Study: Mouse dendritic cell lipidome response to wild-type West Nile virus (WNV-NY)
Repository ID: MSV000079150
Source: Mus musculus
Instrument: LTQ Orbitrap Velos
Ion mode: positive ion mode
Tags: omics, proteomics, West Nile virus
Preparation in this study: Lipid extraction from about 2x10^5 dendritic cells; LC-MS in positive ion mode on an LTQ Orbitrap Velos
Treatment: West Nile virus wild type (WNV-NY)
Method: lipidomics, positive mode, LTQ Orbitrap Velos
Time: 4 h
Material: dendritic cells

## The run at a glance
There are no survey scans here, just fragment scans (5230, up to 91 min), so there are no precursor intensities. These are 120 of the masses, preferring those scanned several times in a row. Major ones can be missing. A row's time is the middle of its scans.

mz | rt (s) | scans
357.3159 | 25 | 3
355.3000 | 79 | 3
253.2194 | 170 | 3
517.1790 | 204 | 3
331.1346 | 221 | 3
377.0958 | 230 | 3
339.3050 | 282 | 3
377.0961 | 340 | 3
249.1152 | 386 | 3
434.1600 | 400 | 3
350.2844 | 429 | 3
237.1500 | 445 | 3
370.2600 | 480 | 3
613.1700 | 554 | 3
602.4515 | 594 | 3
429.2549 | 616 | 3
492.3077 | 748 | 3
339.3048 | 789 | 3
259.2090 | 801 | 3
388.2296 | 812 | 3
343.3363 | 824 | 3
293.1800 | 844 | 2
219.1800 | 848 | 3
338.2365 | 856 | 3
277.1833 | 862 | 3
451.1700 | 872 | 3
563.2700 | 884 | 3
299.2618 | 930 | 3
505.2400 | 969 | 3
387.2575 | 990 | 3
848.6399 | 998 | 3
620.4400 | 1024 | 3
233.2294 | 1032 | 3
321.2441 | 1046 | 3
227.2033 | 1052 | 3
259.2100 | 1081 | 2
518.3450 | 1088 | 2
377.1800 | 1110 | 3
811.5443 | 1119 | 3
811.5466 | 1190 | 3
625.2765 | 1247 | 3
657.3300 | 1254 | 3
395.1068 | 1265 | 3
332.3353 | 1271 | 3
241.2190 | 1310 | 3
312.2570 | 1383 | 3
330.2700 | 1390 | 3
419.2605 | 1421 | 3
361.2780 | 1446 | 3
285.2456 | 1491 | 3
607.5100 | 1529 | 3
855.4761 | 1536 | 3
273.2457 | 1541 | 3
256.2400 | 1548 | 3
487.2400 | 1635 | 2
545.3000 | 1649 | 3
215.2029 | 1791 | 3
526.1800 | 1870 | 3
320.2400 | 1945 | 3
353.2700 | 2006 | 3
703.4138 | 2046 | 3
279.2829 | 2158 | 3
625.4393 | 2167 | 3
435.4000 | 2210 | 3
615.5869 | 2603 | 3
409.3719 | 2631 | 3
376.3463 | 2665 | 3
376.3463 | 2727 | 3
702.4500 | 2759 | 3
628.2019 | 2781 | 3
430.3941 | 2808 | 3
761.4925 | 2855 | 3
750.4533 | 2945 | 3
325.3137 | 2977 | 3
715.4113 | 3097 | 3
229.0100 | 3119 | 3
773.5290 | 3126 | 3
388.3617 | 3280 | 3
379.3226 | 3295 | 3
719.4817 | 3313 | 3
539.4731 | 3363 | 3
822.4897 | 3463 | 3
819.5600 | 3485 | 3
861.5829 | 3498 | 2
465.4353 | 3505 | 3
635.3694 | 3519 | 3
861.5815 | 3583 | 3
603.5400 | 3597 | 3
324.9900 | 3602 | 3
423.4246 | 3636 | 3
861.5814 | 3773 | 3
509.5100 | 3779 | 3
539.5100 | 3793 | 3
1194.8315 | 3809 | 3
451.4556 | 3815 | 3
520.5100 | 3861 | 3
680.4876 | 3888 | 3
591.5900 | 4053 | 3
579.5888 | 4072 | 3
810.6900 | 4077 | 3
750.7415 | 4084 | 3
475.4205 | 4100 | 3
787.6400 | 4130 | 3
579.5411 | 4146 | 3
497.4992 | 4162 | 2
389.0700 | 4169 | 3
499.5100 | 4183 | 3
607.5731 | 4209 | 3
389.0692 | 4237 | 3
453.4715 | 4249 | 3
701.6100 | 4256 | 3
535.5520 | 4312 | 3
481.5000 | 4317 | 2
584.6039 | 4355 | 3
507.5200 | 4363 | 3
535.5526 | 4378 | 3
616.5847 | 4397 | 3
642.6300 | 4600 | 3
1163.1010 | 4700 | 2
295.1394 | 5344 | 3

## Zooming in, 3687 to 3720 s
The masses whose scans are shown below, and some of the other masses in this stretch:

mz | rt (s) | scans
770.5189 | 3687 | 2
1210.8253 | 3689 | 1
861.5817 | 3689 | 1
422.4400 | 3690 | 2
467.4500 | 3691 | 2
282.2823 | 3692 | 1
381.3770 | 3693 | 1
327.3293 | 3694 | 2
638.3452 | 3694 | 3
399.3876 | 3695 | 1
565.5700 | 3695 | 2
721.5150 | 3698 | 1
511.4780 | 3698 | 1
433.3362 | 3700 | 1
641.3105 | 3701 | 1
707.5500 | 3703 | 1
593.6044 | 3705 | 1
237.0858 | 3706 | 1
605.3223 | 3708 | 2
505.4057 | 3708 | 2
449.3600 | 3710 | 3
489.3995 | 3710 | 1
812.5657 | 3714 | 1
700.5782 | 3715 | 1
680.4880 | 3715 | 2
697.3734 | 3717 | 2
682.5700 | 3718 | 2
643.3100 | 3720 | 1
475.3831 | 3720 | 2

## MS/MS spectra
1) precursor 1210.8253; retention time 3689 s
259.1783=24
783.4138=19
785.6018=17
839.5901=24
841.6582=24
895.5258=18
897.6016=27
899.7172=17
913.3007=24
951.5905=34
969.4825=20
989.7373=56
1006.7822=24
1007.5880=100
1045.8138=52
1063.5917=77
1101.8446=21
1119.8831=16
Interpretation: Ion formula probably C61H109N11NaO12+. A better scan would help confirm this. Estimated probability 0.74.

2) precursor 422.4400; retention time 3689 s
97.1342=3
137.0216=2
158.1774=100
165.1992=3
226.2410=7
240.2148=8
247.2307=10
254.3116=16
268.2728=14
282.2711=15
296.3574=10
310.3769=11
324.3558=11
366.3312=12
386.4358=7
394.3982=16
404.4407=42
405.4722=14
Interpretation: Ion formula probably C28H56NO+. A better scan would help confirm this.

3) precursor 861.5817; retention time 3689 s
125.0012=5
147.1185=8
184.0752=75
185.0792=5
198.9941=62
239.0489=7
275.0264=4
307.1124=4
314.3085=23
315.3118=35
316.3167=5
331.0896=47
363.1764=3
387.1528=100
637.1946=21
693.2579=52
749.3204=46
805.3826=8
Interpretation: Tentatively the lipid PC 40:9;O (C48H78NO9P, [M+NH4]+). Estimated probability 0.65.
Peak assignments:
  m/z 315.3118 C23H39+
  m/z 314.3085 C19H40NO2+
  m/z 198.9941 C6H4N2O4P+
  m/z 184.0752 C5H15NO4P+
  m/z 147.1185 C11H15+

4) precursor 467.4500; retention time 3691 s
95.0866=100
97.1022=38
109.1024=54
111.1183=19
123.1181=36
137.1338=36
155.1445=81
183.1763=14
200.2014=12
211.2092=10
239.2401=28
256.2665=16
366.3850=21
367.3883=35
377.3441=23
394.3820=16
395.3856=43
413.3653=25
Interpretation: Ion formula probably C30H59O3+. A better scan would help confirm this. Estimated probability 0.82.
Peak assignments:
  m/z 239.2401 C16H31O+
  m/z 211.2092 C14H27O+
  m/z 183.1763 C12H23O+
  m/z 155.1445 C10H19O+
  m/z 137.1338 C10H17+
  m/z 123.1181 C9H15+
  m/z 111.1183 C8H15+
  m/z 109.1024 C8H13+
  m/z 97.1022 C7H13+
  m/z 95.0866 C7H11+

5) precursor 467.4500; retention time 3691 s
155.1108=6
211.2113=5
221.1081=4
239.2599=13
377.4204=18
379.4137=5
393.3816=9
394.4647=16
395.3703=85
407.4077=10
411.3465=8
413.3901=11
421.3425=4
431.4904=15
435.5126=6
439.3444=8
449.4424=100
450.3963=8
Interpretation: Ion formula probably C30H59O3+.

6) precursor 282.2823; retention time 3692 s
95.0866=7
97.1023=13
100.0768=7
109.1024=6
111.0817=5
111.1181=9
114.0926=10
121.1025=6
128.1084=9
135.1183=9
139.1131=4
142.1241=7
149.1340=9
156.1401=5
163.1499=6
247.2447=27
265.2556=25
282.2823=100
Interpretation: Composition C18H36NO+; not identified further. Estimated probability 1.00. Likely class: Fatty Acyls. May be an in-source fragment.
Peak assignments:
  m/z 282.2823 C18H36NO+ (precursor)
  m/z 265.2556 C18H33O+ loss of NH3
  m/z 247.2447 C18H31+ loss of H2O + NH3
  m/z 156.1401 C9H18NO+
  m/z 149.1340 C11H17+
  m/z 142.1241 C8H16NO+
  m/z 139.1131 C9H15O+
  m/z 135.1183 C10H15+
  m/z 128.1084 C7H14NO+
  m/z 121.1025 C9H13+
  m/z 114.0926 C6H12NO+
  m/z 111.1181 C8H15+
  m/z 111.0817 C7H11O+
  m/z 109.1024 C8H13+
  m/z 100.0768 C5H10NO+
  m/z 97.1023 C7H13+
  m/z 95.0866 C7H11+

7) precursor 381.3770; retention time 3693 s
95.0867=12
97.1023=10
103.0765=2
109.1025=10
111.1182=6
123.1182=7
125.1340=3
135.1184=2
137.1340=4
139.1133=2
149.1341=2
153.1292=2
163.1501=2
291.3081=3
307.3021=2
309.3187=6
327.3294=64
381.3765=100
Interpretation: Composition C25H49O2+; not identified further. Estimated probability 0.93. Likely class: Fatty Acyls.
Peak assignments:
  m/z 381.3765 C25H49O2+ (precursor)
  m/z 327.3294 C21H43O2+ loss of C4H6
  m/z 309.3187 C21H41O+ loss of C4H8O
  m/z 291.3081 C21H39+ loss of C4H10O2
  m/z 137.1340 C10H17+
  m/z 125.1340 C9H17+
  m/z 123.1182 C9H15+
  m/z 111.1182 C8H15+
  m/z 109.1025 C8H13+
  m/z 97.1023 C7H13+
  m/z 95.0867 C7H11+
Chance of each structure for C25H50O3 [M+H-H2O]+:
  2-hydroxybutyl henicosanoate, CCCCCCCCCCCCCCCCCCCCC(=O)OCC(O)CC, p=0.09
  something else, p=0.91

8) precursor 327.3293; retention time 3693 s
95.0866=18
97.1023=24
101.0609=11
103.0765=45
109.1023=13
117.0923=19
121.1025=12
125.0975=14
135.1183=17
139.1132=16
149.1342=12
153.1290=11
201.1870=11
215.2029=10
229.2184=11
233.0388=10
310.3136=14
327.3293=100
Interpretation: Composition C21H43O2+; not identified further. Estimated probability 1.00. Likely class: Fatty Acyls.
Peak assignments:
  m/z 327.3293 C21H43O2+ (precursor)
  m/z 229.2184 C14H29O2+ loss of C7H14
  m/z 215.2029 C13H27O2+
  m/z 201.1870 C12H25O2+
  m/z 153.1290 C10H17O+
  m/z 149.1342 C11H17+
  m/z 139.1132 C9H15O+
  m/z 135.1183 C10H15+
  m/z 125.0975 C8H13O+
  m/z 121.1025 C9H13+
  m/z 117.0923 C6H13O2+
  m/z 109.1023 C8H13+
  m/z 103.0765 C5H11O2+
  m/z 101.0609 C5H9O2+
  m/z 97.1023 C7H13+
  m/z 95.0866 C7H11+

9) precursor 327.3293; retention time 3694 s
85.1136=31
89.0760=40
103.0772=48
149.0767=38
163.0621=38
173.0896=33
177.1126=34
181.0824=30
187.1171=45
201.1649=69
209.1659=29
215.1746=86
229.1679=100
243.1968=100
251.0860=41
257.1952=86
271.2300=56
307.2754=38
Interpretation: Composition C21H43O2+; not identified further. A better scan would help confirm this. Much of the strong signal is not assigned to this ion.

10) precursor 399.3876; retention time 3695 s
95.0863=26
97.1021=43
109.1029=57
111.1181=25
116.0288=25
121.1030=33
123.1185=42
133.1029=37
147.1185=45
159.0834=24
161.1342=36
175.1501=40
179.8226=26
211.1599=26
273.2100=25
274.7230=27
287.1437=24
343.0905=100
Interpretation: Ion formula probably C25H51O3+. Another ion of the same compound would help confirm this. Estimated probability 0.84.
Peak assignments:
  m/z 175.1501 C13H19+
  m/z 161.1342 C12H17+
  m/z 147.1185 C11H15+
  m/z 133.1029 C10H13+
  m/z 123.1185 C9H15+
  m/z 121.1030 C9H13+
  m/z 111.1181 C8H15+
  m/z 109.1029 C8H13+
  m/z 97.1021 C7H13+
  m/z 95.0863 C7H11+

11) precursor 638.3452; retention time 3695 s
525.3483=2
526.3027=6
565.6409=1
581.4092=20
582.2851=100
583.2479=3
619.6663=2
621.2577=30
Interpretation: Precursor loses C4H8 to 582.2851. Formula candidates: C29H52NO14+ 0.13.

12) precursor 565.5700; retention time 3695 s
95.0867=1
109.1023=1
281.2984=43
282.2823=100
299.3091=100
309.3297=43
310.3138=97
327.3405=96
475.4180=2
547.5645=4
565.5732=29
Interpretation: Likely N-[2-(hexadecanoylamino)ethyl]octadecanamide, CCCCCCCCCCCCCCCCCC(=O)NCCNC(=O)CCCCCCCCCCCCCCC or a close isomer (C36H72N2O2, [M+H]+). Estimated probability 0.73. Likely class: Fatty Acyls.
Peak assignments:
  m/z 565.5732 C36H73N2O2+ (precursor)
  m/z 327.3405 C20H43N2O+
  m/z 310.3138 C20H40NO+
  m/z 309.3297 C20H41N2+
  m/z 299.3091 C18H39N2O+
  m/z 282.2823 C18H36NO+
  m/z 281.2984 C18H37N2+

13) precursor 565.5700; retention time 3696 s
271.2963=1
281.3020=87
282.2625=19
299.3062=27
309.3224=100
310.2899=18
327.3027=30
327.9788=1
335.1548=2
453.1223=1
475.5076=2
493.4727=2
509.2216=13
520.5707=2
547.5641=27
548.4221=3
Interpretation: Composition C36H73N2O2+; not identified further. A better scan would help confirm this. Much of the strong signal is not assigned to this ion.

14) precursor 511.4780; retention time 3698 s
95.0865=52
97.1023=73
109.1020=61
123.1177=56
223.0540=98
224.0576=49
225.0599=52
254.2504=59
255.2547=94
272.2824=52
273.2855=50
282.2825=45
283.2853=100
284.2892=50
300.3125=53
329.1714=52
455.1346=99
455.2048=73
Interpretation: Ion formula probably C32H63O4+.

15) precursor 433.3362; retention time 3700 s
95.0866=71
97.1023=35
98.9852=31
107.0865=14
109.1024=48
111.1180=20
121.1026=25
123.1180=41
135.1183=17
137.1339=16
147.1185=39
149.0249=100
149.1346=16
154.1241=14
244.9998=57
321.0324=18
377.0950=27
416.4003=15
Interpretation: Ion formula probably C27H45O4+. Estimated probability 0.51.
Peak assignments:
  m/z 149.1346 C11H17+
  m/z 149.0249 C8H5O3+
  m/z 147.1185 C11H15+
  m/z 137.1339 C10H17+
  m/z 135.1183 C10H15+
  m/z 123.1180 C9H15+
  m/z 121.1026 C9H13+
  m/z 111.1180 C8H15+
  m/z 109.1024 C8H13+
  m/z 107.0865 C8H11+
  m/z 97.1023 C7H13+
  m/z 95.0866 C7H11+

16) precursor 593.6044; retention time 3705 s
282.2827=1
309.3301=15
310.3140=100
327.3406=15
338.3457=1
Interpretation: Likely CCCCCCCCCCCCCCCCCC(=O)NCCNC(=O)CCCCCCCCCCCCCCCCC or a close isomer (C38H76N2O2, [M+H]+). Estimated probability 0.75. Likely class: Fatty Acyls.
Peak assignments:
  m/z 327.3406 C20H43N2O+
  m/z 310.3140 C20H40NO+
  m/z 309.3301 C20H41N2+

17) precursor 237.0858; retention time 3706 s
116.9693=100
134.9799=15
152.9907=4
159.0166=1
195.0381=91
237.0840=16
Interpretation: Reads as calcium adduct ion (CaC8H21O3S+). Estimated probability 0.93.

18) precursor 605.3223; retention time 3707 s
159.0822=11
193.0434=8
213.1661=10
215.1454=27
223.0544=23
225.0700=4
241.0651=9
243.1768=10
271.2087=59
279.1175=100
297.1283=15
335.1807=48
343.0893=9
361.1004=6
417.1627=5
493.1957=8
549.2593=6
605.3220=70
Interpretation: Bis (2,4-di-tert-butylphenyl) pentaerythritol diphosphite, CC(C)(C)c1ccc(OP2OCC3(CO2)COP(Oc2ccc(C(C)(C)C)cc2C(C)(C)C)OC3)c(C(C)(C)C)c1 or a close isomer (C33H50O6P2, [M+H]+). Estimated probability 0.92. Likely class: Benzene and substituted derivatives.
Peak assignments:
  m/z 605.3220 C33H51O6P2+ (precursor)
  m/z 549.2593 C29H43O6P2+ loss of C4H8
  m/z 493.1957 C25H35O6P2+
  m/z 417.1627 C19H31O6P2+
  m/z 361.1004 C15H23O6P2+
  m/z 343.0893 C15H21O5P2+
  m/z 271.2087 C19H27O+
  m/z 243.1768 C17H23O+
  m/z 215.1454 C15H19O+
  m/z 213.1661 C16H21+
  m/z 159.0822 C11H11O+
Chance of each structure for C33H50O6P2 [M+H]+:
  Bis (2,4-di-tert-butylphenyl) pentaerythritol diphosphite, CC(C)(C)c1ccc(OP2OCC3(CO2)COP(Oc2ccc(C(C)(C)C)cc2C(C)(C)C)OC3)c(C(C)(C)C)c1, p=0.41
  something else, p=0.59

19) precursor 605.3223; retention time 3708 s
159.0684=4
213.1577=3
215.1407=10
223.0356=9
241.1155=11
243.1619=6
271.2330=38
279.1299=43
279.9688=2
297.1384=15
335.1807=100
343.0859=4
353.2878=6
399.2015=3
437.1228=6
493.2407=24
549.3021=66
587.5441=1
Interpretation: [M+H]+ of C33H50O6P2; a weak lead is Bis (2,4-di-tert-butylphenyl) pentaerythritol diphosphite, CC(C)(C)c1ccc(OP2OCC3(CO2)COP(Oc2ccc(C(C)(C)C)cc2C(C)(C)C)OC3)c(C(C)(C)C)c1 or something close to it. A better scan would help confirm this. Estimated probability 0.65.
Chance of each structure for C33H50O6P2 [M+H]+:
  Bis (2,4-di-tert-butylphenyl) pentaerythritol diphosphite, CC(C)(C)c1ccc(OP2OCC3(CO2)COP(Oc2ccc(C(C)(C)C)cc2C(C)(C)C)OC3)c(C(C)(C)C)c1, p=0.21
  CC(C)(C)c1cccc(C(C)(C)C)c1OP1OCC2(CO1)COP(Oc1c(C(C)(C)C)cccc1C(C)(C)C)OC2, p=0.03
  CC(C)Cc1ccc(OP2OCC3(COP(Oc4ccc(C(C)(C)C)cc4CC(C)C)OC3)CO2)c(C(C)(C)C)c1, p=0.03
  something else, p=0.73

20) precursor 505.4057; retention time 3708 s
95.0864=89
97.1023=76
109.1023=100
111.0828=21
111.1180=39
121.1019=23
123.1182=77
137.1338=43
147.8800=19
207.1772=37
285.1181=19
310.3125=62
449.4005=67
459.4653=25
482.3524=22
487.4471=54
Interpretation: By mass alone: 111.1180 C8H15+, 97.1023 C7H13+. Formula candidates: C30H53N2O4+ 0.14.

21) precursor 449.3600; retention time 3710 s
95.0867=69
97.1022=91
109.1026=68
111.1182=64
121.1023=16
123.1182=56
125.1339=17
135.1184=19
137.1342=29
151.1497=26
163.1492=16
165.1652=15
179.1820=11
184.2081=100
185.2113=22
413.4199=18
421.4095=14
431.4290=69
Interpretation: By mass alone: 125.1339 C9H17+, 111.1182 C8H15+, 97.1022 C7H13+.

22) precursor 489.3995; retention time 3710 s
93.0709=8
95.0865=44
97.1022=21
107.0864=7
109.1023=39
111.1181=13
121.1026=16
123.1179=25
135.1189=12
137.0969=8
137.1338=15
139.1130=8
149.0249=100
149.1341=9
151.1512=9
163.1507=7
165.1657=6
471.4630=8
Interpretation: Composition C31H53O4+; not identified further. Estimated probability 0.94.
Peak assignments:
  m/z 165.1657 C12H21+
  m/z 163.1507 C12H19+
  m/z 151.1512 C11H19+
  m/z 149.1341 C11H17+
  m/z 149.0249 C8H5O3+
  m/z 139.1130 C9H15O+
  m/z 137.1338 C10H17+
  m/z 137.0969 C9H13O+
  m/z 135.1189 C10H15+
  m/z 123.1179 C9H15+
  m/z 121.1026 C9H13+
  m/z 111.1181 C8H15+
  m/z 109.1023 C8H13+
  m/z 107.0864 C8H11+
  m/z 97.1022 C7H13+
  m/z 95.0865 C7H11+
  m/z 93.0709 C7H9+

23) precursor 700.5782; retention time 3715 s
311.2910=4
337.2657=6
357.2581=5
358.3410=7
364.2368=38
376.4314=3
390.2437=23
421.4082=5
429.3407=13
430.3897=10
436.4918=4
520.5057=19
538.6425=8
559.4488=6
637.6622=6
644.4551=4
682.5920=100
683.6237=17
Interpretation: Ion formula probably C40H78NO8+. Much of the strong signal is not assigned to this ion.

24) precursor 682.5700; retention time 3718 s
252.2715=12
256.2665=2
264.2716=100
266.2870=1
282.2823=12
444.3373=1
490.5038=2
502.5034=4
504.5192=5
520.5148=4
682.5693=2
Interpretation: Probably HexCer 34:1;O2, C40H77NO8, as [M+H-H2O]+. Estimated probability 0.81.
Peak assignments:
  m/z 682.5693 C40H76NO7+ (precursor)
  m/z 520.5148 C34H66NO2+
  m/z 504.5192 C34H66NO+
  m/z 282.2823 C18H36NO+
  m/z 264.2716 C18H34N+
  m/z 252.2715 C17H34N+

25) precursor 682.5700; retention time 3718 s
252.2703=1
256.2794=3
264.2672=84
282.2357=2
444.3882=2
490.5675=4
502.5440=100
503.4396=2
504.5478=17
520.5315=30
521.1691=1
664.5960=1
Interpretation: Probably HexCer 34:1;O2, C40H77NO8, as [M+H-H2O]+. Estimated probability 0.70.
Peak assignments:
  m/z 502.5440 C35H68N+

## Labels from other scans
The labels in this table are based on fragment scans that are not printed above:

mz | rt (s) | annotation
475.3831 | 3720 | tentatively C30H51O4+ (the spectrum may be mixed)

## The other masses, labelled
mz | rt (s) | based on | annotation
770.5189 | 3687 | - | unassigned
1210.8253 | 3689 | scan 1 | tentatively C61H109N11NaO12+
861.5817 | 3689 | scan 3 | tentatively PC 40:9;O, C48H78NO9P [M+NH4]+
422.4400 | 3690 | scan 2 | tentatively C28H56NO+
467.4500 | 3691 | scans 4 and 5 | tentatively C30H59O3+
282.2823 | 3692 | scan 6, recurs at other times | C18H36NO+ (perhaps background, or a peak's tail)
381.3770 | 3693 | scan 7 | C25H49O2+
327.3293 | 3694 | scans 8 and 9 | C21H43O2+
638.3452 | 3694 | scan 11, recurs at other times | unassigned (perhaps background, or a peak's tail)
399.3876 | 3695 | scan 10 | tentatively C25H51O3+
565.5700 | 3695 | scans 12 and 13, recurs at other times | likely N-[2-(hexadecanoylamino)ethyl]octadecanamide or an isomer, C36H72N2O2 [M+H]+, usually a lab contaminant (perhaps background, or a peak's tail)
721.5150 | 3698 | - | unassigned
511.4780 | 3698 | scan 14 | tentatively C32H63O4+
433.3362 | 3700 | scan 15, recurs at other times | tentatively C27H45O4+ (perhaps background, or a peak's tail)
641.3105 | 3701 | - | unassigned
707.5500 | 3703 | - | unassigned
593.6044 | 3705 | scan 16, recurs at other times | likely CCCCCCCCCCCCCCCCCC(=O)NCCNC(=O)CCCCCCCCCCCCCCCCC or an isomer, C38H76N2O2 [M+H]+, usually a lab contaminant (perhaps background, or a peak's tail)
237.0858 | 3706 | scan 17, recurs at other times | probably a calcium adduct ion (perhaps background, or a peak's tail)
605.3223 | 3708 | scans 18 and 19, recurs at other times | Bis (2,4-di-tert-butylphenyl) pentaerythritol diphosphite or an isomer, C33H50O6P2 [M+H]+, usually a lab contaminant (perhaps background, or a peak's tail)
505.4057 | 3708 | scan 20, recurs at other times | unassigned (perhaps background, or a peak's tail)
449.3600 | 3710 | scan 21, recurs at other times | unassigned (perhaps background, or a peak's tail)
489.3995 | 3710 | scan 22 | C31H53O4+
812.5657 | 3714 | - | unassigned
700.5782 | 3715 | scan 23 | tentatively C40H78NO8+ (the spectrum may be mixed)
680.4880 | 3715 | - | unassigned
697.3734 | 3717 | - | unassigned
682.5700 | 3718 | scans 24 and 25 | likely HexCer 34:1;O2, C40H77NO8 [M+H-H2O]+
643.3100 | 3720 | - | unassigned